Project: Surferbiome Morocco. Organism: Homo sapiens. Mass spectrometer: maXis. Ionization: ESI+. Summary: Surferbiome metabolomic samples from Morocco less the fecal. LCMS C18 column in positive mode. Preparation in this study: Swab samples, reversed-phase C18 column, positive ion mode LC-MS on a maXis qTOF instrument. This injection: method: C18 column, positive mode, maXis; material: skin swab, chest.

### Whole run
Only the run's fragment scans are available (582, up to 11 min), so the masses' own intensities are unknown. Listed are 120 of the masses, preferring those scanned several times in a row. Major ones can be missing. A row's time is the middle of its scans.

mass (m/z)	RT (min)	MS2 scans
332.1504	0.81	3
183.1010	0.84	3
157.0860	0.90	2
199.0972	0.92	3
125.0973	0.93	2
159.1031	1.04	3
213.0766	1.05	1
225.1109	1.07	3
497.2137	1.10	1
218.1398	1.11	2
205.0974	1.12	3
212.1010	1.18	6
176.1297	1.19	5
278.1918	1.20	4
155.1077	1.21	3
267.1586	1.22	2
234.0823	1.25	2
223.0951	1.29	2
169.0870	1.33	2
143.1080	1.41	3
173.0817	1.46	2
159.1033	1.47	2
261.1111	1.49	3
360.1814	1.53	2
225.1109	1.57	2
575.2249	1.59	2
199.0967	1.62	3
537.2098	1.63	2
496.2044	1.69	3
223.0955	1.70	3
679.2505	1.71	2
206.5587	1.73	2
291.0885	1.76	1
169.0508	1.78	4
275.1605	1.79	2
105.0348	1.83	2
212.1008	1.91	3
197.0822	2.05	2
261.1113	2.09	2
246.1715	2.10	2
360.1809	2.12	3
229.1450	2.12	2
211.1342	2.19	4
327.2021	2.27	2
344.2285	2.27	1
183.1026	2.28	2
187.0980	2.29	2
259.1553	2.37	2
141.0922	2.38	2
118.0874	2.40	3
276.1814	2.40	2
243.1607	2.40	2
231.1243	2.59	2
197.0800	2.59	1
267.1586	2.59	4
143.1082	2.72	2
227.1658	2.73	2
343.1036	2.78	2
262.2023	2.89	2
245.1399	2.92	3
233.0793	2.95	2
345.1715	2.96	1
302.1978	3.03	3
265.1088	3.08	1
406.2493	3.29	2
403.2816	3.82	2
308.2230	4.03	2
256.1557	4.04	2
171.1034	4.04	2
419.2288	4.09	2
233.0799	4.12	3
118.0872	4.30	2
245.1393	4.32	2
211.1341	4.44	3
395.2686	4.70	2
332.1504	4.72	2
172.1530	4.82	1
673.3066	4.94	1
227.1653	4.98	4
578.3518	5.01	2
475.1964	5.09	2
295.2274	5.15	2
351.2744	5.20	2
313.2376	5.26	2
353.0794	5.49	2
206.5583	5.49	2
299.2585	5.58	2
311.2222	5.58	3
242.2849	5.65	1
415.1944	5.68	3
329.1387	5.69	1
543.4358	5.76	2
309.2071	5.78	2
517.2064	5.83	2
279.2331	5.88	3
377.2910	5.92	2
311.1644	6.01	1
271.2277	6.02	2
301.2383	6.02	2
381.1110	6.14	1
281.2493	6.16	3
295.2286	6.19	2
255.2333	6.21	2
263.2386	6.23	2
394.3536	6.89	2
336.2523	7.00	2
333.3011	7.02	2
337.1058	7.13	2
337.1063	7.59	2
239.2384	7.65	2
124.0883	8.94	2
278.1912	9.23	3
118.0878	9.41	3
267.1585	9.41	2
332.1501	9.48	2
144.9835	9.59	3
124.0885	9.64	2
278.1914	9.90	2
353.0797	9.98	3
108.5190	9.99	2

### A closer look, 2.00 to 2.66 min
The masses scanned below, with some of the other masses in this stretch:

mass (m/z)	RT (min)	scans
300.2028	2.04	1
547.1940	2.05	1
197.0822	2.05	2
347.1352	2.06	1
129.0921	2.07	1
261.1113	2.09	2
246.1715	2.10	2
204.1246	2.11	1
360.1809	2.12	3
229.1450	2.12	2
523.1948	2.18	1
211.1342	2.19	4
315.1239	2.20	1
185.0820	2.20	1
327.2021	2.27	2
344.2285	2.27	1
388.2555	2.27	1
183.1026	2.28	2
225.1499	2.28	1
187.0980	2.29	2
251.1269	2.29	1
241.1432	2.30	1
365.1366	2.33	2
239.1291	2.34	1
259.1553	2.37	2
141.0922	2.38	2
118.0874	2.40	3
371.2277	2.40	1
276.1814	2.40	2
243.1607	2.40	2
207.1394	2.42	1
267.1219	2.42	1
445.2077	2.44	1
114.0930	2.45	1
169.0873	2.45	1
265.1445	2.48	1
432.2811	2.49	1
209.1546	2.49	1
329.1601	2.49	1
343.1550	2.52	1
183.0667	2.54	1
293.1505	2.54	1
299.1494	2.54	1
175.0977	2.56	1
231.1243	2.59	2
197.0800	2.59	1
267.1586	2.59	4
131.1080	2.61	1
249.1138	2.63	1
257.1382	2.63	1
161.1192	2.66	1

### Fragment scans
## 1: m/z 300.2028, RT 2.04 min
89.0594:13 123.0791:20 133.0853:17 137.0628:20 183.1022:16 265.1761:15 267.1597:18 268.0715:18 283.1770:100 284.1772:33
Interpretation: Ion formula C12H30NO7+; adduct and structure open. A better scan would help confirm this. Some main peaks are unassigned, so the spectrum may be mixed.

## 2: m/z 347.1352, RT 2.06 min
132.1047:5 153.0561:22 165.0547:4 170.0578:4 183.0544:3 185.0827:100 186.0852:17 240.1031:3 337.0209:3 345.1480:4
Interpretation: Likely formula C15H22O9 ([M+H]+, ion C15H23O9+). (p = 0.92). Likely class: Organooxygen compounds.
Assigned peaks: 153.0561 = C8H9O3+; 185.0827 = C9H13O4+

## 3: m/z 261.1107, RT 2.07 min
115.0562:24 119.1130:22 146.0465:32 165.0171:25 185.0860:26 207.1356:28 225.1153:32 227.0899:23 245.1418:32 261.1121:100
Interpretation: Best ion formula, uncertain: C13H18NaO4+. This ion alone may not settle the call. Some main peaks are unassigned, so the spectrum may be mixed.

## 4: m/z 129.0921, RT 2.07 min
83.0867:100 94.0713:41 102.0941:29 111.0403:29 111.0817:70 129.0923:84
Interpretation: Likely formula C7H12O2 ([M+H]+, ion C7H13O2+). (p = 0.92).
Structure candidates for C7H12O2 [M+H]+, most likely first: 2,2,3-trimethylcyclopropane-1-carboxylic acid, CC1C(C(=O)O)C1(C)C, p=15%; 2-heptenoic acid, CCCCC=CC(=O)O, p=8%; CC1CCC(=O)OC1C, p=8%; 5-propyloxolan-2-one, CCCC1CCC(=O)O1, p=7%; something else, p=62%
Assigned peaks: 83.0867 = C6H11+ (CH2O2 lost); 111.0817 = C7H11O+ (H2O lost); 129.0923 = precursor

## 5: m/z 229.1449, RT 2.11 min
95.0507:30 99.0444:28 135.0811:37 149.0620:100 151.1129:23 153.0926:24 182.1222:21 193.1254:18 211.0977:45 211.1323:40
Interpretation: Best ion formula, uncertain: C12H21O4+. (p = 0.83).
Assigned peaks: 95.0507 = C6H7O+; 99.0444 = C5H7O2+; 135.0811 = C9H11O+; 149.0620 = C9H9O2+; 151.1129 = C10H15O+ (C2H6O3 lost); 153.0926 = C9H13O2+ (C3H8O2 lost); 193.1254 = C12H17O2+ (2 H2O lost)

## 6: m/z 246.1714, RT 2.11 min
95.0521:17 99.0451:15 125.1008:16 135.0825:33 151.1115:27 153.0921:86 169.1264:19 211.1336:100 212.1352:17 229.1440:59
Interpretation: Ion formula C12H24NO4+; adduct and structure open. (p = 0.94).
Assigned peaks: 99.0451 = C5H7O2+; 135.0825 = C9H11O+; 151.1115 = C10H15O+; 153.0921 = C9H13O2+; 211.1336 = C12H19O3+ (H2O + NH3 lost); 229.1440 = C12H21O4+ (NH3 lost)

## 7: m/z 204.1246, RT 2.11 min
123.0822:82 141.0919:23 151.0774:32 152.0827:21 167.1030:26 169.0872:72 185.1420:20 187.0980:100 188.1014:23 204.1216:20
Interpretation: Ion formula C9H18NO4+; adduct and structure open. (p = 0.99).
Assigned peaks: 123.0822 = C8H11O+; 141.0919 = C8H13O2+ (CH5NO2 lost); 151.0774 = C9H11O2+ (2 H2O + NH3 lost); 169.0872 = C9H13O3+ (H2O + NH3 lost); 187.0980 = C9H15O4+ (NH3 lost)

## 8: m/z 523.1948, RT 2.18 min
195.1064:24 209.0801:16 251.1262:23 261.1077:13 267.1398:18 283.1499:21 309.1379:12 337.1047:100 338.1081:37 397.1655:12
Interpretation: Ranked ion formulas (unconfirmed): C24H31N2O11+ 0.08. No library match.

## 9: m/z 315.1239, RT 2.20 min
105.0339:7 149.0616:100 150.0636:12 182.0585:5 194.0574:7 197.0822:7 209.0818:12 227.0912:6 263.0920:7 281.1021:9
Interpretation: Likely formula C18H18O5 ([M+H]+, ion C18H19O5+). (p = 0.79).
Structure candidates for C18H18O5 [M+H]+, most likely first: Diethylene glycol dibenzoate, O=C(OCCOCCOC(=O)c1ccccc1)c1ccccc1, p=43%; something else, p=57%
Assigned peaks: 105.0339 = C7H5O+; 149.0616 = C9H9O2+; 197.0822 = C10H13O4+; 209.0818 = C11H13O4+; 227.0912 = C11H15O5+ (C7H4 lost); 263.0920 = C14H15O5+ (C4H4 lost)

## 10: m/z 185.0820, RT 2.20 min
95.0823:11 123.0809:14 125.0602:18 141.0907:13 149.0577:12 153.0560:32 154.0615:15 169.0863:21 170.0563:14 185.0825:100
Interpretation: Ion formula C9H13O4+; adduct and structure open. Possibly formed in the source.

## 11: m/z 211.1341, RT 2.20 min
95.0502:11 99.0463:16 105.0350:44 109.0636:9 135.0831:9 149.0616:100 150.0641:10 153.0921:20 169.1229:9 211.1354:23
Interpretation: Likely formula C12H18O3 ([M+H]+, ion C12H19O3+). (p = 0.80).
Structure candidates for C12H18O3 [M+H]+, most likely first: CC(=O)C=CC1C2(C)CC(O)CC1(C)O2, p=10%; something else, p=90%
Assigned peaks: 95.0502 = C6H7O+; 99.0463 = C5H7O2+; 105.0350 = C7H5O+; 135.0831 = C9H11O+ (C3H8O2 lost); 149.0616 = C9H9O2+; 153.0921 = C9H13O2+ (C3H6O lost); 169.1229 = C10H17O2+ (C2H2O lost); 211.1354 = precursor

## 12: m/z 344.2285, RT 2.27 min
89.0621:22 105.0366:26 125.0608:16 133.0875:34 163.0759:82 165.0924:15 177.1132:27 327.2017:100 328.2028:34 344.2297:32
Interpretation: Ion formula C14H34NO8+; adduct and structure open. A better scan would help confirm this. (p = 0.92).
Assigned peaks: 89.0621 = C4H9O2+; 125.0608 = C7H9O2+; 133.0875 = C6H13O3+; 163.0759 = C10H11O2+; 165.0924 = C10H13O2+; 177.1132 = C8H17O4+; 327.2017 = C14H31O8+ (NH3 lost); 344.2297 = precursor

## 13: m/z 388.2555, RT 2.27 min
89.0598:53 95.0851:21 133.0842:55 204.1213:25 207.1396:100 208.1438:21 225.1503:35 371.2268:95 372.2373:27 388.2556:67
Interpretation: Best ion formula, uncertain: C16H38NO9+. A better scan would help confirm this.

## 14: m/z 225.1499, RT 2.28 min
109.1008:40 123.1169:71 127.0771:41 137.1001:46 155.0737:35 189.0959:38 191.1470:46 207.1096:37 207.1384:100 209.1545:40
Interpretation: Ion formula C13H21O3+; adduct and structure open.

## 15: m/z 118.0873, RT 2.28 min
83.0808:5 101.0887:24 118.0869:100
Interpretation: Ion formula C5H12NO2+; adduct and structure open. A better scan would help confirm this.

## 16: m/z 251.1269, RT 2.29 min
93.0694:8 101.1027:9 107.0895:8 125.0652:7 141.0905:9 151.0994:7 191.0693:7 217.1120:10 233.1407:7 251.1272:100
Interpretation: Best ion formula, uncertain: C12H20NaO4+. This ion alone may not settle the call.

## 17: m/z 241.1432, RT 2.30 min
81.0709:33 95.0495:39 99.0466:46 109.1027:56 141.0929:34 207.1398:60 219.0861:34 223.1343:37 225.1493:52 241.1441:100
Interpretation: Best ion formula, uncertain: C13H21O4+. A better scan would help confirm this.

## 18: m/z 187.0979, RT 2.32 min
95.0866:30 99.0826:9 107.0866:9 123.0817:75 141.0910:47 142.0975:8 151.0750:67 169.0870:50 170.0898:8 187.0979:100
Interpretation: Likely formula C9H14O4 ([M+H]+, ion C9H15O4+). (p = 0.90).
Assigned peaks: 95.0866 = C7H11+ (C2H4O4 lost); 99.0826 = C6H11O+ (C3H4O3 lost); 107.0866 = C8H11+ (CH4O4 lost); 123.0817 = C8H11O+ (CH2O2 + H2O lost); 141.0910 = C8H13O2+ (CH2O2 lost); 151.0750 = C9H11O2+ (2 H2O lost); 169.0870 = C9H13O3+ (H2O lost); 187.0979 = precursor

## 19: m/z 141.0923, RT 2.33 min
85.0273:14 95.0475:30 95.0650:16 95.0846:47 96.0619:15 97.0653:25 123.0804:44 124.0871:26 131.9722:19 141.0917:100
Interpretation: Ion formula C8H13O2+; adduct and structure open.

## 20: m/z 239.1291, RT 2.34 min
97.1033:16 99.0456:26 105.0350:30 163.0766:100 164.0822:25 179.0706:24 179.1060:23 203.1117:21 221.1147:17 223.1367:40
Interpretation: Best ion formula, uncertain: C13H19O4+.

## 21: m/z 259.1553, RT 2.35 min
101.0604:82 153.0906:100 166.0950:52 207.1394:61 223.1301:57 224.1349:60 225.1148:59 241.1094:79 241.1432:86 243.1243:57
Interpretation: Best ion formula, uncertain: C13H23O5+. Some main peaks are unassigned, so the spectrum may be mixed.

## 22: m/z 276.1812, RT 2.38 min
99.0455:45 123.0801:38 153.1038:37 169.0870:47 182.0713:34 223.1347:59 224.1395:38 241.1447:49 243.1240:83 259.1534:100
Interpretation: Precursor loses NH3 to 259.1534, H2O + NH3 to 241.1447. No formula scored well. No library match.

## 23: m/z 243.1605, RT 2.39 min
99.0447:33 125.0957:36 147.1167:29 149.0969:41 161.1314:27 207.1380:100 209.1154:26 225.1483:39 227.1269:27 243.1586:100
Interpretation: Best ion formula, uncertain: C13H23O4+.

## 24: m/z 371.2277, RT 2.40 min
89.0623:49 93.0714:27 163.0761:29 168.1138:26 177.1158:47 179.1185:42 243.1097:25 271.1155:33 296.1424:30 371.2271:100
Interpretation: Best ion formula, uncertain: C16H35O9+. A better scan would help confirm this. Some main peaks are unassigned, so the spectrum may be mixed.

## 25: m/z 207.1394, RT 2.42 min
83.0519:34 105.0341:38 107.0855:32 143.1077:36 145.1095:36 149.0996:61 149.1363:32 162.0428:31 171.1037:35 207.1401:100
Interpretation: Ion formula C13H19O2+; adduct and structure open. A better scan would help confirm this. Some main peaks are unassigned, so the spectrum may be mixed.

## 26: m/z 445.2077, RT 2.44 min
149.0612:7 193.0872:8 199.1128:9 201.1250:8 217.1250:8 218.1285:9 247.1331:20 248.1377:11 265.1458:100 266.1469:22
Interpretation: Tentatively dihydrophaseic acid 4-O-glucoside, CC(C=CC1(O)C2(C)COC1(C)CC(OC1OC(CO)C(O)C(O)C1O)C2)=CC(=O)O or a related isomer (C21H32O10, [M+H]+). (p = 0.58).
Structure candidates for C21H32O10 [M+H]+, most likely first: dihydrophaseic acid 4-O-glucoside, CC(C=CC1(O)C2(C)COC1(C)CC(OC1OC(CO)C(O)C(O)C1O)C2)=CC(=O)O, p=43%; something else, p=57%
Assigned peaks: 149.0612 = C9H9O2+; 193.0872 = C11H13O3+; 199.1128 = C14H15O+; 217.1250 = C14H17O2+; 247.1331 = C15H19O3+; 265.1458 = C15H21O4+

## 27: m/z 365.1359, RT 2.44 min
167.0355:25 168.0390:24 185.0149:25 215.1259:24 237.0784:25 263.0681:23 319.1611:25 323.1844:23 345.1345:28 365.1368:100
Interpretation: Ion formula C20H22NaO5+; adduct and structure open. This ion alone may not settle the call.

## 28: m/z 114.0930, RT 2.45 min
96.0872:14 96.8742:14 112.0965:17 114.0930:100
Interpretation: Best ion formula, uncertain: C6H12NO+. A better scan would help confirm this.

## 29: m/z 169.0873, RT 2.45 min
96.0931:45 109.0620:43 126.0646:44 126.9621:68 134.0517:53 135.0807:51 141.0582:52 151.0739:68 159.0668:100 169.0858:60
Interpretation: Best ion formula, uncertain: C9H13O3+.

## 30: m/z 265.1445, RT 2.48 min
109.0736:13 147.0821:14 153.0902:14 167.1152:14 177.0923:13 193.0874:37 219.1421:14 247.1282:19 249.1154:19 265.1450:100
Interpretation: Ion formula C15H21O4+; adduct and structure open.

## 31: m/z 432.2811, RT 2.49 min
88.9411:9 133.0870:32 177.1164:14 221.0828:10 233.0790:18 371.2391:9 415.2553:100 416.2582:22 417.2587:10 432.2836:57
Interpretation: Tentatively Nonaethylene glycol, OCCOCCOCCOCCOCCOCCOCCOCCOCCO (C18H38O10, [M+NH4]+). A better scan would help confirm this. (p = 0.62).
Structure candidates for C18H38O10 [M+NH4]+, most likely first: Nonaethylene glycol, OCCOCCOCCOCCOCCOCCOCCOCCOCCO, p=62%; something else, p=38%
Assigned peaks: 133.0870 = C6H13O3+; 221.0828 = C12H13O4+; 415.2553 = C18H39O10+ (NH3 lost); 432.2836 = precursor

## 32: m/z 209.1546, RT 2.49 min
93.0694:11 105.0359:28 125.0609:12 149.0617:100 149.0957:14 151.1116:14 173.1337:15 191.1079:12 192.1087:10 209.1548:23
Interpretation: Best ion formula, uncertain: C13H21O2+. A better scan would help confirm this.

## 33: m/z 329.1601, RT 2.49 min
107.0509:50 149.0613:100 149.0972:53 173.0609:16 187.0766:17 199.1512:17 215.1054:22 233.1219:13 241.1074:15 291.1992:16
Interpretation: Likely formula C16H24O7 ([M+H]+, ion C16H25O7+). A better scan would help confirm this. (p = 0.83).
Assigned peaks: 107.0509 = C7H7O+; 149.0613 = C9H9O2+; 149.0972 = C10H13O+; 173.0609 = C11H9O2+; 199.1512 = C15H19+; 241.1074 = C12H17O5+ (C4H8O2 lost)

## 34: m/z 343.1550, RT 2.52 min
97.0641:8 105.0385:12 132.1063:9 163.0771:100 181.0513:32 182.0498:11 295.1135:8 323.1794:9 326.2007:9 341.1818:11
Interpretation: Tentatively Di(propylene glycol) dibenzoate, CC(COCC(C)OC(=O)c1ccccc1)OC(=O)c1ccccc1 or a related isomer (C20H22O5, [M+H]+). (p = 0.58).
Structure candidates for C20H22O5 [M+H]+, most likely first: Di(propylene glycol) dibenzoate, CC(COCC(C)OC(=O)c1ccccc1)OC(=O)c1ccccc1, p=43%; something else, p=57%
Assigned peaks: 97.0641 = C6H9O+; 163.0771 = C10H11O2+; 181.0513 = C9H9O4+

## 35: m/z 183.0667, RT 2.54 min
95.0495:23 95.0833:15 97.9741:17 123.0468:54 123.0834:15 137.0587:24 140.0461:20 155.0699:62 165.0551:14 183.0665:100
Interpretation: Ion formula C9H11O4+; adduct and structure open.

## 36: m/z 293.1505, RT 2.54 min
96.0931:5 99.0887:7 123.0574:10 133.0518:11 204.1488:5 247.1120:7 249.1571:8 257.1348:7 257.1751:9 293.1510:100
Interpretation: Best ion formula, uncertain: C15H21N2O4+. This spectrum alone may not be enough to confirm it.

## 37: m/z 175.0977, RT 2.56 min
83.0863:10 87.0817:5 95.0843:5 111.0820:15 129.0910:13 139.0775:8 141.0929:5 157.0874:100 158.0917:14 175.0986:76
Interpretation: Tentatively Suberic acid, O=C(O)CCCCCCC(=O)O (C8H14O4, [M+H]+). (p = 0.57).
Structure candidates for C8H14O4 [M+H]+, most likely first: Suberic acid, O=C(O)CCCCCCC(=O)O, p=57%; something else, p=43%
Assigned peaks: 83.0863 = C6H11+ (C2H4O4 lost); 87.0817 = C5H11O+ (C3H4O3 lost); 111.0820 = C7H11O+ (CH2O2 + H2O lost); 129.0910 = C7H13O2+ (CH2O2 lost); 139.0775 = C8H11O2+ (2 H2O lost); 157.0874 = C8H13O3+ (H2O lost); 175.0986 = precursor

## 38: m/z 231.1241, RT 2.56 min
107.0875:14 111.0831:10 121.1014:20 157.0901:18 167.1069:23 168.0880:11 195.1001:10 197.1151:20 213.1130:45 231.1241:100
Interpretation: Best ion formula, uncertain: C11H19O5+.

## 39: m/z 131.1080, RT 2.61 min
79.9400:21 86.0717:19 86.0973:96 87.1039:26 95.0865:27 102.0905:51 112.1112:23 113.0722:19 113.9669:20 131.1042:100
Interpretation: Precursor loses 2 H2O to 95.0865. Low-mass fragments fit 86.0973 C5H12N+. No formula scored well. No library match.

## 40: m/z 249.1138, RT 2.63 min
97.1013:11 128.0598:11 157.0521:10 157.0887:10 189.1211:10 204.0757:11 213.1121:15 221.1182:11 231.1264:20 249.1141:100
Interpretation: Best ion formula, uncertain: C14H17O4+.

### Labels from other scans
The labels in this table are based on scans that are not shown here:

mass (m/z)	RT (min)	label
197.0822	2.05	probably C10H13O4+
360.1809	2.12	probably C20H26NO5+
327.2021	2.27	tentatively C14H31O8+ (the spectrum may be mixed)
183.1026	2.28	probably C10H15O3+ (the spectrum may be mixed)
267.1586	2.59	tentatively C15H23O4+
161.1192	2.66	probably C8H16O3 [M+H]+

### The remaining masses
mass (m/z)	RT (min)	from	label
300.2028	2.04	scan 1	probably C12H30NO7+ (the spectrum may be mixed)
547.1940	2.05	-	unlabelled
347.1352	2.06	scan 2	probably C15H22O9 [M+H]+
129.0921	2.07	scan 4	probably C7H12O2 [M+H]+
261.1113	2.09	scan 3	tentatively C13H18NaO4+ (the spectrum may be mixed)
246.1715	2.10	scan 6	C12H24NO4+
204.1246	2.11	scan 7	C9H18NO4+
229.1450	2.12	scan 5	tentatively C12H21O4+
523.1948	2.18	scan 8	unlabelled
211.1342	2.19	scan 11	probably C12H18O3 [M+H]+
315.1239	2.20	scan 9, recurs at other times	probably C18H18O5 [M+H]+ (perhaps background, or a peak's tail)
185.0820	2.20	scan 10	probably C9H13O4+
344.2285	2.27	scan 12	probably C14H34NO8+
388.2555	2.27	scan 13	tentatively C16H38NO9+
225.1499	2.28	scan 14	probably C13H21O3+
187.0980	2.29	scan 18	probably C9H14O4 [M+H]+
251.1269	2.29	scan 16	tentatively C12H20NaO4+
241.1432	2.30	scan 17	tentatively C13H21O4+
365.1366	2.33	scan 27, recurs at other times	probably C20H22NaO5+ (perhaps background, or a peak's tail)
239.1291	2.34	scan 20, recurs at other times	tentatively C13H19O4+ (perhaps background, or a peak's tail)
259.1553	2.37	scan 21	tentatively C13H23O5+ (the spectrum may be mixed)
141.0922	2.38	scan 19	probably C8H13O2+
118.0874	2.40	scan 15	probably C5H12NO2+
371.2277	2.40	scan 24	tentatively C16H35O9+ (the spectrum may be mixed)
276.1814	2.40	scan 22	unlabelled
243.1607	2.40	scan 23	tentatively C13H23O4+
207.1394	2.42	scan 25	probably C13H19O2+ (the spectrum may be mixed)
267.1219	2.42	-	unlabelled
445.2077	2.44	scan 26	tentatively dihydrophaseic acid 4-O-glucoside or an isomer, C21H32O10 [M+H]+
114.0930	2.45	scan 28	tentatively C6H12NO+
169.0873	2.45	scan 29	tentatively C9H13O3+
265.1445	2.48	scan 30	probably C15H21O4+
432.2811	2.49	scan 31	tentatively Nonaethylene glycol, C18H38O10 [M+NH4]+, usually a lab contaminant
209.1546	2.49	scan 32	tentatively C13H21O2+
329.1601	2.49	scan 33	probably C16H24O7 [M+H]+
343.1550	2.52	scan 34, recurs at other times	tentatively Di(propylene glycol) dibenzoate or an isomer, C20H22O5 [M+H]+, usually a lab contaminant (perhaps background, or a peak's tail)
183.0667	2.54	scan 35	probably C9H11O4+
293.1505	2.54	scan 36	tentatively C15H21N2O4+
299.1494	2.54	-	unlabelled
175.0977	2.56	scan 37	tentatively Suberic acid, C8H14O4 [M+H]+
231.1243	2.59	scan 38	tentatively C11H19O5+
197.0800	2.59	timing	probably [M+Na]+ of the molecule that gives 175.0977 (tentatively Suberic acid)
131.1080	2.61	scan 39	unlabelled
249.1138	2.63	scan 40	tentatively C14H17O4+
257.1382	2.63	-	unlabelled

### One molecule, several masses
- At 2.56 min, 2 masses probably come from one molecule, tentatively Suberic acid (C8H14O4): 175.0977 [M+H]+ and 197.0800 [M+Na]+.